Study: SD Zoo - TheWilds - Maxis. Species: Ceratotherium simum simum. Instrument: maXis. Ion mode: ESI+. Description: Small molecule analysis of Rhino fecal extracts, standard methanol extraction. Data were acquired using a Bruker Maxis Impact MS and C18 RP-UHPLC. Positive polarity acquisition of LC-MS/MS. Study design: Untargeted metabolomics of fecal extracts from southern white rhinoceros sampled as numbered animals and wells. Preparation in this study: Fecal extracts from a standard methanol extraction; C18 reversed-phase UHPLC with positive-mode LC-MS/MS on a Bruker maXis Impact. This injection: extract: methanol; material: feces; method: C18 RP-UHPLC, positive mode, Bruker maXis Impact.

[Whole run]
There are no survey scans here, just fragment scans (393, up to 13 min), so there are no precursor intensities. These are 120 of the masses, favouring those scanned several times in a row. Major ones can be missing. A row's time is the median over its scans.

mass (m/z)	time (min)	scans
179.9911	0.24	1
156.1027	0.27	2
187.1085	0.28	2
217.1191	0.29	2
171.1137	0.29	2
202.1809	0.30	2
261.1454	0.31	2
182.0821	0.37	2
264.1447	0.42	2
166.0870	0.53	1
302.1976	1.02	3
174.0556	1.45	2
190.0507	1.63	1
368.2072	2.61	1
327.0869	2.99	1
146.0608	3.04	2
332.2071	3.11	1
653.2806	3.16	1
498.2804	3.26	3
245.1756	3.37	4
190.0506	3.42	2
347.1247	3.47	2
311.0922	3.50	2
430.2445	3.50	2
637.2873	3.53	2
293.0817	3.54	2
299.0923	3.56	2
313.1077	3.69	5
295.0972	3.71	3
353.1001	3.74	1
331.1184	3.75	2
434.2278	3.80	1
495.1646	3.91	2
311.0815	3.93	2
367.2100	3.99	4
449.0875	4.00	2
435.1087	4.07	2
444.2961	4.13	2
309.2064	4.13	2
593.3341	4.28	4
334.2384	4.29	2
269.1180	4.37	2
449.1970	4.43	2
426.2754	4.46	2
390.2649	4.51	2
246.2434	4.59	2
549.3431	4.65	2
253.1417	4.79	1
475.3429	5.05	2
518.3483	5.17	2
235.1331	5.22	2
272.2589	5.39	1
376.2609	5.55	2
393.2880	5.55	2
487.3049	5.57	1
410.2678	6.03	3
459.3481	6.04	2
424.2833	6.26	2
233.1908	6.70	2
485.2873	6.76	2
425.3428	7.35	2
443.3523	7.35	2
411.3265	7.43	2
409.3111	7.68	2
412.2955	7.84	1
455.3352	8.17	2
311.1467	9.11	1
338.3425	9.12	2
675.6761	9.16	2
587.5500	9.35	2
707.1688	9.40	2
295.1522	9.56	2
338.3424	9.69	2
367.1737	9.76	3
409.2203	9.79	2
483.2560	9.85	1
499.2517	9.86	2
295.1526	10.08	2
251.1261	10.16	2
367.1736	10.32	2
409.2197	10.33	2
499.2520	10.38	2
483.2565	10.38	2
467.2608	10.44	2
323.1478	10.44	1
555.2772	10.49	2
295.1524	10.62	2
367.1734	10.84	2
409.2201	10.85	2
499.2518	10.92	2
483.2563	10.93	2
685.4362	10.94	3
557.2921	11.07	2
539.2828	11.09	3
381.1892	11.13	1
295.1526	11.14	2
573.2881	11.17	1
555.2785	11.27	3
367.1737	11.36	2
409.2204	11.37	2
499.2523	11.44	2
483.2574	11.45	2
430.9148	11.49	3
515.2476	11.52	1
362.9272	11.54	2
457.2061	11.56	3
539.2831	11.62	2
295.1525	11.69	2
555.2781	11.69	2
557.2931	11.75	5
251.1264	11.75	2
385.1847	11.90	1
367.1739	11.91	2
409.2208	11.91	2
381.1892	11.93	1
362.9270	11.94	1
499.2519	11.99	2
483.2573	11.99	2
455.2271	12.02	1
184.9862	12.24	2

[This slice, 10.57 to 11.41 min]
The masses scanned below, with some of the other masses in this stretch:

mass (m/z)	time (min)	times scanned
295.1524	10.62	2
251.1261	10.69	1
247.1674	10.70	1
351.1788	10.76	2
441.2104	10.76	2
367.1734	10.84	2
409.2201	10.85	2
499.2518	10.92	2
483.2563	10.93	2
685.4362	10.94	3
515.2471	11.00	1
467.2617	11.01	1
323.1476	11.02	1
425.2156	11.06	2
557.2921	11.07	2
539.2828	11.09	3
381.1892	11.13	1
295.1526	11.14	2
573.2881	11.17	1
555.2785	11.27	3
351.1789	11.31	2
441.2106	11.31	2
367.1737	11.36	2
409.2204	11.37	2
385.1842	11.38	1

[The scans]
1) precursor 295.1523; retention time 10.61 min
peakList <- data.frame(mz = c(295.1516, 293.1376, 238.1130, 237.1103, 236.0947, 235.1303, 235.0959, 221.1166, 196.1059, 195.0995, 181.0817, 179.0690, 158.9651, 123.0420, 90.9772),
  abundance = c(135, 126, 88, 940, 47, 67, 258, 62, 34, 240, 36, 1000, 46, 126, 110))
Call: Ion formula probably C14H24NaO5+. Estimated probability 0.80.
Ranked candidates for C14H24O5 [M+Na]+: 16% 1,2-bis[(4S)-2,2-dimethyl-1,3-dioxolan-4-yl]but-3-en-2-ol, C=CC(O)(CC1COC(C)(C)O1)C1COC(C)(C)O1 | 84% something else
Annotated peaks: 295.1516 precursor | 235.1303 C12H20NaO3+ (loss of C2H4O2) | 235.0959 C11H16NaO4+ (loss of C3H8O) | 195.0995 C9H16NaO3+ | 179.0690 C8H12NaO3+

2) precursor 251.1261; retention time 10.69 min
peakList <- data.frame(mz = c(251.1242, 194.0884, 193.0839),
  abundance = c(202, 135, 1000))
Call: C12H20NaO4+; most likely C12H20O4 as [M+Na]+. No structure assigned. Estimated probability 0.73.
Annotated peaks: 251.1242 precursor | 193.0839 C9H14NaO3+ (loss of C3H6O)

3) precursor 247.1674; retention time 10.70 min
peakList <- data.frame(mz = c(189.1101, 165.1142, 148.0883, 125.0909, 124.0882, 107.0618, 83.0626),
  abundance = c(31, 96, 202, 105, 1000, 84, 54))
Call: Ion formula probably C12H19N6+. Estimated probability 0.74.
Annotated peaks: 165.1142 C8H13N4+ (loss of C4H6N2) | 148.0883 C8H10N3+ (loss of C4H9N3) | 124.0882 C6H10N3+ | 107.0618 C6H7N2+

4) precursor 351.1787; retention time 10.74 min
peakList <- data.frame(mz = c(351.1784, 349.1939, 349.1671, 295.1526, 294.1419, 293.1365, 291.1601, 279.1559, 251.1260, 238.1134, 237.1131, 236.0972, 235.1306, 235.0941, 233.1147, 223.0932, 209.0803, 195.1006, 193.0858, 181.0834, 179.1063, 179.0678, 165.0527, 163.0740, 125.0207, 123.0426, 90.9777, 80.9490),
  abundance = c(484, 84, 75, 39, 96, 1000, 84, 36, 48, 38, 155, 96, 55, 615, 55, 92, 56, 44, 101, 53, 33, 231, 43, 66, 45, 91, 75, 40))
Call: C17H28NaO6+; most likely C17H28O6 as [M+Na]+. No structure assigned. Estimated probability 0.84.
Annotated peaks: 351.1784 precursor | 293.1365 C14H22NaO5+ (loss of C3H6O) | 251.1260 C12H20NaO4+ | 235.1306 C12H20NaO3+ | 235.0941 C11H16NaO4+ | 233.1147 C12H18NaO3+ | 223.0932 C10H16NaO4+ | 195.1006 C9H16NaO3+ | 193.0858 C11H13O3+ | 181.0834 C8H14NaO3+ | 179.0678 C8H12NaO3+ | 165.0527 C7H10NaO3+ | 163.0740 C8H12NaO2+ | 125.0207 C4H6NaO3+

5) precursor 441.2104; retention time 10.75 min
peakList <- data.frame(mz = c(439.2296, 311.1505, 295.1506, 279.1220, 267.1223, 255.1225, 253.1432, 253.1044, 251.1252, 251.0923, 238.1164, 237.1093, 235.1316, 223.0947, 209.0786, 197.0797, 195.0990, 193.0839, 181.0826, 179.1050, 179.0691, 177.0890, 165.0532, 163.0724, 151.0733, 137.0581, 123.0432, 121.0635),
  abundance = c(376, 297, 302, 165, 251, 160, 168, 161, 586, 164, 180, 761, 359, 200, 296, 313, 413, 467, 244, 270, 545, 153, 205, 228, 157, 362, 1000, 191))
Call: C20H34NaO9+; most likely C20H34O9 as [M+Na]+. No structure assigned. A better scan would help confirm this. Estimated probability 0.80.
Annotated peaks: 311.1505 C16H23O6+ | 295.1506 C14H24NaO5+ | 279.1220 C13H20NaO5+ | 253.1044 C11H18NaO5+ | 251.1252 C12H20NaO4+ | 235.1316 C12H20NaO3+ | 223.0947 C10H16NaO4+ | 209.0786 C9H14NaO4+ | 197.0797 C8H14NaO4+ | 195.0990 C9H16NaO3+ | 193.0839 C9H14NaO3+ | 181.0826 C8H14NaO3+ | 179.1050 C9H16NaO2+ | 179.0691 C8H12NaO3+ | 177.0890 C9H14NaO2+ | 165.0532 C7H10NaO3+ | 163.0724 C8H12NaO2+ | 151.0733 C7H12NaO2+ | 137.0581 C6H10NaO2+ | 121.0635 C6H10NaO+

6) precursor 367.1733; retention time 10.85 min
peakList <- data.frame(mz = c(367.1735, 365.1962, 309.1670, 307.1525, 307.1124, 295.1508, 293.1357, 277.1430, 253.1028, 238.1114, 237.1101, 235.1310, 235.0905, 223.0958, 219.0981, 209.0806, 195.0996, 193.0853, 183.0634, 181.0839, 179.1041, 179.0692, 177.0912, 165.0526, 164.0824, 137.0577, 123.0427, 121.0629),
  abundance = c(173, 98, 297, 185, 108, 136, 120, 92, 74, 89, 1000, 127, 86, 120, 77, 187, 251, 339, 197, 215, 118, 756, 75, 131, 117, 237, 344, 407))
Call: C17H28NaO7+; most likely C17H28O7 as [M+Na]+. No structure assigned. A better scan would help confirm this. Estimated probability 0.79.
Annotated peaks: 367.1735 precursor | 309.1670 C15H26NaO5+ (loss of C2H2O2) | 307.1525 C15H24NaO5+ (loss of C2H4O2) | 295.1508 C14H24NaO5+ (loss of C3H4O2) | 293.1357 C14H22NaO5+ (loss of C3H6O2) | 235.1310 C12H20NaO3+ | 219.0981 C11H16NaO3+ | 195.0996 C9H16NaO3+ | 183.0634 C7H12NaO4+ | 181.0839 C8H14NaO3+ | 179.1041 C9H16NaO2+ | 179.0692 C8H12NaO3+ | 177.0912 C11H13O2+ | 165.0526 C7H10NaO3+ | 137.0577 C6H10NaO2+ | 121.0629 C6H10NaO+

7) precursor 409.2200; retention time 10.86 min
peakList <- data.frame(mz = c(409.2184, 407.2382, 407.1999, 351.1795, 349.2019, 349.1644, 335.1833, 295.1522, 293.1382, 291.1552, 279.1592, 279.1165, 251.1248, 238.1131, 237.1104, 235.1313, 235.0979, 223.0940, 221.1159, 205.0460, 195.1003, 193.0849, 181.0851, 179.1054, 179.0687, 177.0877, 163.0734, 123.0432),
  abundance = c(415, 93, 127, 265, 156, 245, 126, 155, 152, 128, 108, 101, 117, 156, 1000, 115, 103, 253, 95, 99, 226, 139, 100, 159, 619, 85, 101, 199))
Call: Ion formula probably C20H34NaO7+. This spectrum alone may not be enough to confirm it. Estimated probability 0.73.
Annotated peaks: 409.2184 precursor | 349.1644 C17H26NaO6+ (loss of C3H8O) | 335.1833 C17H28NaO5+ (loss of C3H6O2) | 295.1522 C14H24NaO5+ | 293.1382 C14H22NaO5+ | 291.1552 C15H24NaO4+ | 251.1248 C12H20NaO4+ | 235.1313 C12H20NaO3+ | 223.0940 C10H16NaO4+ | 221.1159 C11H18NaO3+ | 195.1003 C9H16NaO3+ | 193.0849 C9H14NaO3+ | 179.1054 C9H16NaO2+ | 179.0687 C8H12NaO3+ | 177.0877 C9H14NaO2+ | 163.0734 C8H12NaO2+

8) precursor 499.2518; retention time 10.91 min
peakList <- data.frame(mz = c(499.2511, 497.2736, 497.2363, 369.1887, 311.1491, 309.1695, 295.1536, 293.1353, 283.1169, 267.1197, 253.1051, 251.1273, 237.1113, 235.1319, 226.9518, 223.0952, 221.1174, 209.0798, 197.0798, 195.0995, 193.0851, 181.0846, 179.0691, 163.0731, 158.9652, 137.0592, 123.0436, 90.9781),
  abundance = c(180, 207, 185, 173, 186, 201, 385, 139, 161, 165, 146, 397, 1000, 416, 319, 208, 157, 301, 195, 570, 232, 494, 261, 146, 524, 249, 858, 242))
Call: Ion formula probably C23H40NaO10+. Estimated probability 0.75.
Annotated peaks: 499.2511 precursor | 369.1887 C17H30NaO7+ | 293.1353 C14H22NaO5+ | 253.1051 C11H18NaO5+ | 223.0952 C10H16NaO4+ | 197.0798 C8H14NaO4+ | 195.0995 C9H16NaO3+ | 181.0846 C8H14NaO3+ | 179.0691 C8H12NaO3+ | 163.0731 C8H12NaO2+ | 137.0592 C8H9O2+ | 90.9781 C3NaO2+

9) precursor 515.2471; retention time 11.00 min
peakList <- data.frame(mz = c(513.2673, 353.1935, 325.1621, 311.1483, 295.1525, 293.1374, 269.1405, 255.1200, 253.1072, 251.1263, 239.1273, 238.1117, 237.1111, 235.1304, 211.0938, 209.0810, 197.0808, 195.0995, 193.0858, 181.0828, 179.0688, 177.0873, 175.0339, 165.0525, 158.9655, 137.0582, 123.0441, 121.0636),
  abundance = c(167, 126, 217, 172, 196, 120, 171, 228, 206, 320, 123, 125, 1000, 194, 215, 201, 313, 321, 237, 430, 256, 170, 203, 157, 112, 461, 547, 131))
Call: Ion formula probably C23H40NaO11+. A better scan would help confirm this. Estimated probability 0.63.
Annotated peaks: 353.1935 C17H30NaO6+ | 325.1621 C15H26NaO6+ | 293.1374 C14H22NaO5+ | 269.1405 C14H21O5+ | 255.1200 C11H20NaO5+ | 251.1263 C12H20NaO4+ | 235.1304 C12H20NaO3+ | 211.0938 C9H16NaO4+ | 209.0810 C11H13O4+ | 197.0808 C10H13O4+ | 195.0995 C9H16NaO3+ | 181.0828 C8H14NaO3+ | 179.0688 C8H12NaO3+ | 165.0525 C7H10NaO3+ | 137.0582 C6H10NaO2+ | 121.0636 C6H10NaO+

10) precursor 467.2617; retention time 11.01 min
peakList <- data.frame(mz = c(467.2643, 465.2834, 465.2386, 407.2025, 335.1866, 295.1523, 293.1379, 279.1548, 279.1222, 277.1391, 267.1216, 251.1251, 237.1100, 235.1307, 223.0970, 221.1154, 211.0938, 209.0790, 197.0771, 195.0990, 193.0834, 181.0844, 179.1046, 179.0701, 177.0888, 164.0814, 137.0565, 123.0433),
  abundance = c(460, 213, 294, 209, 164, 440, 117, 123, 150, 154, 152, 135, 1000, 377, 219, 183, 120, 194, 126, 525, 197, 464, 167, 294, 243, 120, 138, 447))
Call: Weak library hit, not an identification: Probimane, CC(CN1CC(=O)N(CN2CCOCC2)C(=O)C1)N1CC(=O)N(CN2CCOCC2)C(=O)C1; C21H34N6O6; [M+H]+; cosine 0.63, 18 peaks. No formula scored well.

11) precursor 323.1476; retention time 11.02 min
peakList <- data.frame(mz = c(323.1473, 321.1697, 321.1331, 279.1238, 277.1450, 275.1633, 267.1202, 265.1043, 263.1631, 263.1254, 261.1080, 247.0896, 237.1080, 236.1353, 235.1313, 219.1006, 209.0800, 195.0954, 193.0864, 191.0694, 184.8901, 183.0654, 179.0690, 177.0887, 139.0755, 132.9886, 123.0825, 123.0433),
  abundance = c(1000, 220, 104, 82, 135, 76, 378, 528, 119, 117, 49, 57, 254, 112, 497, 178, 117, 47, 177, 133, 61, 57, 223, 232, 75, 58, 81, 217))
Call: C15H24NaO6+; most likely C15H24O6 as [M+Na]+. No structure assigned. A better scan would help confirm this. Estimated probability 0.76.
Annotated peaks: 323.1473 precursor | 267.1202 C12H20NaO5+ (loss of C3H4O) | 265.1043 C12H18NaO5+ (loss of C3H6O) | 263.1254 C13H20NaO4+ (loss of C2H4O2) | 235.1313 C12H20NaO3+ (loss of C3H4O3) | 193.0864 C11H13O3+ | 191.0694 C9H12NaO3+ | 183.0654 C9H11O4+ | 179.0690 C8H12NaO3+ | 177.0887 C9H14NaO2+ | 139.0755 C8H11O2+

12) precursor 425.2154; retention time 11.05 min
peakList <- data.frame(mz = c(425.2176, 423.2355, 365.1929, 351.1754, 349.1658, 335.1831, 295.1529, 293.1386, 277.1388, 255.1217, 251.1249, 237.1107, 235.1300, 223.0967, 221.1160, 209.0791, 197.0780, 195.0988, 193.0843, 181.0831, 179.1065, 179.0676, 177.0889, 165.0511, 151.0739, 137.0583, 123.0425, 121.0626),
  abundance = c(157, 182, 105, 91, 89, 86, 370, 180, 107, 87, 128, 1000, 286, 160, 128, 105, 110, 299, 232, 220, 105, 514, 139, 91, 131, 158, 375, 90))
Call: C20H34NaO8+; most likely C20H34O8 as [M+Na]+. No structure assigned. Estimated probability 0.91.
Annotated peaks: 425.2176 precursor | 365.1929 C18H30NaO6+ (loss of C2H4O2) | 335.1831 C17H28NaO5+ (loss of C3H6O3) | 293.1386 C14H22NaO5+ | 251.1249 C12H20NaO4+ | 235.1300 C12H20NaO3+ | 221.1160 C11H18NaO3+ | 209.0791 C9H14NaO4+ | 197.0780 C8H14NaO4+ | 195.0988 C9H16NaO3+ | 193.0843 C9H14NaO3+ | 181.0831 C8H14NaO3+ | 179.1065 C11H15O2+ | 179.0676 C8H12NaO3+ | 177.0889 C9H14NaO2+ | 151.0739 C7H12NaO2+ | 137.0583 C6H10NaO2+ | 121.0626 C6H10NaO+

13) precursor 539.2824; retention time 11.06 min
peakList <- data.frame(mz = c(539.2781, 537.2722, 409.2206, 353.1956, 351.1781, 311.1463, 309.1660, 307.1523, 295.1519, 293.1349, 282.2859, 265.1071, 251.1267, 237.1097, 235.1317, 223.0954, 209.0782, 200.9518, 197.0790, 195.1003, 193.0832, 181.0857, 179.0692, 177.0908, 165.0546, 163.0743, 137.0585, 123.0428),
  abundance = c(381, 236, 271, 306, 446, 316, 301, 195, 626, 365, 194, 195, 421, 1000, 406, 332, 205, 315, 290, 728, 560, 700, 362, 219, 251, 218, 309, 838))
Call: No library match. Candidate ion formulas, none certain: C26H44NaO10+, score 0.16.

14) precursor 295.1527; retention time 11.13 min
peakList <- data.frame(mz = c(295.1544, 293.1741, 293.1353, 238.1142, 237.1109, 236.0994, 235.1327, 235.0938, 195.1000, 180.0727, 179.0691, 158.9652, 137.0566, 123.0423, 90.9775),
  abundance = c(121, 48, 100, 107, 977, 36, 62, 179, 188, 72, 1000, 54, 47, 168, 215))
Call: Ion formula probably C14H24NaO5+. Estimated probability 0.80.
Ranked candidates for C14H24O5 [M+Na]+: 16% 1,2-bis[(4S)-2,2-dimethyl-1,3-dioxolan-4-yl]but-3-en-2-ol, C=CC(O)(CC1COC(C)(C)O1)C1COC(C)(C)O1 | 84% something else
Annotated peaks: 295.1544 precursor | 235.0938 C11H16NaO4+ (loss of C3H8O) | 195.1000 C9H16NaO3+ | 179.0691 C8H12NaO3+ | 137.0566 C6H10NaO2+

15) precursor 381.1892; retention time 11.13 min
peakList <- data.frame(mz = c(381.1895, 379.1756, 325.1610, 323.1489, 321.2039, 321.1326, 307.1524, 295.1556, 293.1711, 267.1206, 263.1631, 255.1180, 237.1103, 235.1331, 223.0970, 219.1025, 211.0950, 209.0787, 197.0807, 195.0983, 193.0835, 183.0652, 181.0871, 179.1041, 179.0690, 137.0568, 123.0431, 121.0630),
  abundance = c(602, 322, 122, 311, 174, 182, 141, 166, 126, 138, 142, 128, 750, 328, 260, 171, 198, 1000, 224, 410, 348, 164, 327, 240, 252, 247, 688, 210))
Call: C18H30NaO7+; most likely C18H30O7 as [M+Na]+. No structure assigned. A better scan would help confirm this. Estimated probability 0.89.
Annotated peaks: 381.1895 precursor | 325.1610 C15H26NaO6+ (loss of C3H4O) | 321.1326 C15H22NaO6+ (loss of C3H8O) | 307.1524 C15H24NaO5+ (loss of C3H6O2) | 295.1556 C16H23O5+ | 293.1711 C15H26NaO4+ (loss of C3H4O3) | 267.1206 C12H20NaO5+ | 223.0970 C12H15O4+ | 211.0950 C9H16NaO4+ | 209.0787 C9H14NaO4+ | 195.0983 C9H16NaO3+ | 193.0835 C9H14NaO3+ | 183.0652 C9H11O4+ | 181.0871 C10H13O3+ | 179.1041 C9H16NaO2+ | 179.0690 C8H12NaO3+ | 137.0568 C6H10NaO2+ | 121.0630 C6H10NaO+

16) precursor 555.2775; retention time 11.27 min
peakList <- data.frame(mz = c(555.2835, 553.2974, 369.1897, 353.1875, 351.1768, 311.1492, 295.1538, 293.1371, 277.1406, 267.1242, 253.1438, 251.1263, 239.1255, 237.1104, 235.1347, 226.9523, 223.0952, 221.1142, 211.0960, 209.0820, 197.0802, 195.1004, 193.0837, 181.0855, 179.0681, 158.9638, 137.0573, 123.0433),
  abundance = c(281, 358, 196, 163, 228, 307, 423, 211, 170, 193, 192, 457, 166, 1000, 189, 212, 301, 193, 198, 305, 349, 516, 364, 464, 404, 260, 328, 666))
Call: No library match. Candidate ion formulas, none certain: C26H44NaO11+, score 0.15.

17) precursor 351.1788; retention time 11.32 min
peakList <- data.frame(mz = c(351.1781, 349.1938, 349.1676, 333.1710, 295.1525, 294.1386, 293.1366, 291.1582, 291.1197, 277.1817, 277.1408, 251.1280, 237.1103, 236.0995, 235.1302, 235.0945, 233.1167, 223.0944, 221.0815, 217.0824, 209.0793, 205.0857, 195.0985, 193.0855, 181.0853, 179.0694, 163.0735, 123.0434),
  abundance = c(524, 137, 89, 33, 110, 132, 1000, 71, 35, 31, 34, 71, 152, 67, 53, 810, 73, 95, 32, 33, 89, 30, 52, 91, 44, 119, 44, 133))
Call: C17H28NaO6+; most likely C17H28O6 as [M+Na]+. No structure assigned. Estimated probability 0.84.
Annotated peaks: 351.1781 precursor | 293.1366 C14H22NaO5+ (loss of C3H6O) | 291.1582 C15H24NaO4+ (loss of C2H4O2) | 235.1302 C12H20NaO3+ | 235.0945 C11H16NaO4+ | 223.0944 C10H16NaO4+ | 209.0793 C9H14NaO4+ | 195.0985 C9H16NaO3+ | 163.0735 C8H12NaO2+

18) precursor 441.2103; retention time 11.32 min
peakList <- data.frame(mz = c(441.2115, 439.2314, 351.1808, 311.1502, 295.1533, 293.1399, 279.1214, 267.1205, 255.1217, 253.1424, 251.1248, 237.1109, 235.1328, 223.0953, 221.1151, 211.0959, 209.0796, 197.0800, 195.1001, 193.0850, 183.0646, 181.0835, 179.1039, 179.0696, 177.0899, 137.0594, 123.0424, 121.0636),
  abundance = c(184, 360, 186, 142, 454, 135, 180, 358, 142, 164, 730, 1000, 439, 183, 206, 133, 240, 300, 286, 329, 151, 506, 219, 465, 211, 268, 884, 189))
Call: C20H34NaO9+; most likely C20H34O9 as [M+Na]+. No structure assigned. Estimated probability 0.84.
Annotated peaks: 441.2115 precursor | 295.1533 C14H24NaO5+ | 279.1214 C13H20NaO5+ | 267.1205 C12H20NaO5+ | 251.1248 C12H20NaO4+ | 223.0953 C10H16NaO4+ | 221.1151 C11H18NaO3+ | 209.0796 C9H14NaO4+ | 195.1001 C9H16NaO3+ | 181.0835 C8H14NaO3+ | 179.1039 C9H16NaO2+ | 177.0899 C9H14NaO2+ | 137.0594 C8H9O2+ | 121.0636 C6H10NaO+

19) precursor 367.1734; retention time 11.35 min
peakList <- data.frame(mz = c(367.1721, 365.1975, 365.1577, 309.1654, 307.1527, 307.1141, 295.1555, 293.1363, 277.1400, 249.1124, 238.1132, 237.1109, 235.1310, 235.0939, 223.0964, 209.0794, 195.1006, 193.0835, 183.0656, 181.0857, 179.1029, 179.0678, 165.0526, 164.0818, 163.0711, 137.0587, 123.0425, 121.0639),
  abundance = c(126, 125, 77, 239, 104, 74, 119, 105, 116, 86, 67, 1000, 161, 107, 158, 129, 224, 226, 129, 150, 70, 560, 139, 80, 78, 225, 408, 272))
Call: C17H28NaO7+; most likely C17H28O7 as [M+Na]+. No structure assigned. A better scan would help confirm this. Estimated probability 0.74.
Annotated peaks: 367.1721 precursor | 307.1527 C15H24NaO5+ (loss of C2H4O2) | 307.1141 C14H20NaO6+ (loss of C3H8O) | 295.1555 C16H23O5+ | 293.1363 C14H22NaO5+ (loss of C3H6O2) | 277.1400 C14H22NaO4+ (loss of C3H6O3) | 235.1310 C12H20NaO3+ | 235.0939 C11H16NaO4+ | 209.0794 C9H14NaO4+ | 193.0835 C9H14NaO3+ | 183.0656 C9H11O4+ | 179.0678 C8H12NaO3+ | 165.0526 C7H10NaO3+ | 137.0587 C6H10NaO2+

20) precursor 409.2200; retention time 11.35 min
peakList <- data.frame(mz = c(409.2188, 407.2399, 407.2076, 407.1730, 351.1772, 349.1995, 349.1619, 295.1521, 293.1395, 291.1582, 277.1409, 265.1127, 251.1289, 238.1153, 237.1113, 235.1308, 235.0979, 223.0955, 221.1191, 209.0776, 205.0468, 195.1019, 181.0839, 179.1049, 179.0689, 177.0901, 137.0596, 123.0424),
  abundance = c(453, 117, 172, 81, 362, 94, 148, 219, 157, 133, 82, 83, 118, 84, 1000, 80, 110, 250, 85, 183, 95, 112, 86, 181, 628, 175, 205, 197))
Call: [M+H]+ of C23H28N4O3; a weak lead is CN(c1ccc(C=CCC(NC(=O)C2CCCCC2)C(=O)O)cc1)c1ncccn1 or something close to it. A better scan would help confirm this. Estimated probability 0.67.
Ranked candidates for C23H28N4O3 [M+H]+: 27% CN(c1ccc(C=CCC(NC(=O)C2CCCCC2)C(=O)O)cc1)c1ncccn1 | 73% something else
Annotated peaks: 293.1395 C17H17N4O+ | 251.1289 C15H15N4+ | 235.0979 C14H11N4+ | 221.1191 C13H17O3+ | 195.1019 C11H15O3+ | 137.0596 C8H9O2+

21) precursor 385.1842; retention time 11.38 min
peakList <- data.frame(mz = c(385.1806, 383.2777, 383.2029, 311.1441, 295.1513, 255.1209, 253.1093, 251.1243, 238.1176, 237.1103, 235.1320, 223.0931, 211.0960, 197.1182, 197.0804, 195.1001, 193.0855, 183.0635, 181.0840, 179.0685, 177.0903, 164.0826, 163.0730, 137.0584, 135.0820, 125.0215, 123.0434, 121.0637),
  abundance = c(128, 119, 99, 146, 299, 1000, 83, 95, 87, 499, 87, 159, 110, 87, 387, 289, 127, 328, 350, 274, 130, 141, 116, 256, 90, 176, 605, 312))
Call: Ion formula probably C17H30NaO8+. Estimated probability 0.60.
Annotated peaks: 385.1806 precursor | 295.1513 C14H24NaO5+ (loss of C3H6O3) | 255.1209 C11H20NaO5+ | 251.1243 C12H20NaO4+ | 223.0931 C10H16NaO4+ | 197.1182 C11H17O3+ | 195.1001 C9H16NaO3+ | 183.0635 C7H12NaO4+ | 181.0840 C8H14NaO3+ | 179.0685 C8H12NaO3+ | 163.0730 C8H12NaO2+ | 137.0584 C6H10NaO2+ | 135.0820 C9H11O+ | 125.0215 C4H6NaO3+ | 121.0637 C6H10NaO+

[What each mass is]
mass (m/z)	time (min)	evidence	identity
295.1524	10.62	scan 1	tentatively C14H24NaO5+
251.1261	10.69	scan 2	probably C12H20O4 [M+Na]+
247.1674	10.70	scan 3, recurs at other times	tentatively C12H19N6+ (perhaps background, or a peak's tail)
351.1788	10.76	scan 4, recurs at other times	probably C17H28O6 [M+Na]+ (perhaps background, or a peak's tail)
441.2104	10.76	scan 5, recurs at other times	probably C20H34O9 [M+Na]+ (perhaps background, or a peak's tail)
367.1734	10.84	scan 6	probably C17H28O7 [M+Na]+
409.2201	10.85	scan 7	tentatively C20H34NaO7+
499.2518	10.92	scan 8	tentatively C23H40NaO10+
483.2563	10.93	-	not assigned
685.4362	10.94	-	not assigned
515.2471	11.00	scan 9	tentatively C23H40NaO11+
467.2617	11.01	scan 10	not assigned
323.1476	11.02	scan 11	probably C15H24O6 [M+Na]+
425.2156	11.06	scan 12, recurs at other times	probably C20H34O8 [M+Na]+ (perhaps background, or a peak's tail)
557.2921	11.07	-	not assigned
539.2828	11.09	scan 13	not assigned
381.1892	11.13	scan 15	probably C18H30O7 [M+Na]+
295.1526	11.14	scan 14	tentatively C14H24NaO5+
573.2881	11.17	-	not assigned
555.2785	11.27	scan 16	not assigned
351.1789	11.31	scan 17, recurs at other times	probably C17H28O6 [M+Na]+ (perhaps background, or a peak's tail)
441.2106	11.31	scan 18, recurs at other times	probably C20H34O9 [M+Na]+ (perhaps background, or a peak's tail)
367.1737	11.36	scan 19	probably C17H28O7 [M+Na]+
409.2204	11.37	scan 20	tentatively CN(c1ccc(C=CCC(NC(=O)C2CCCCC2)C(=O)O)cc1)c1ncccn1 or an isomer, C23H28N4O3 [M+H]+
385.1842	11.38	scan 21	tentatively C17H30NaO8+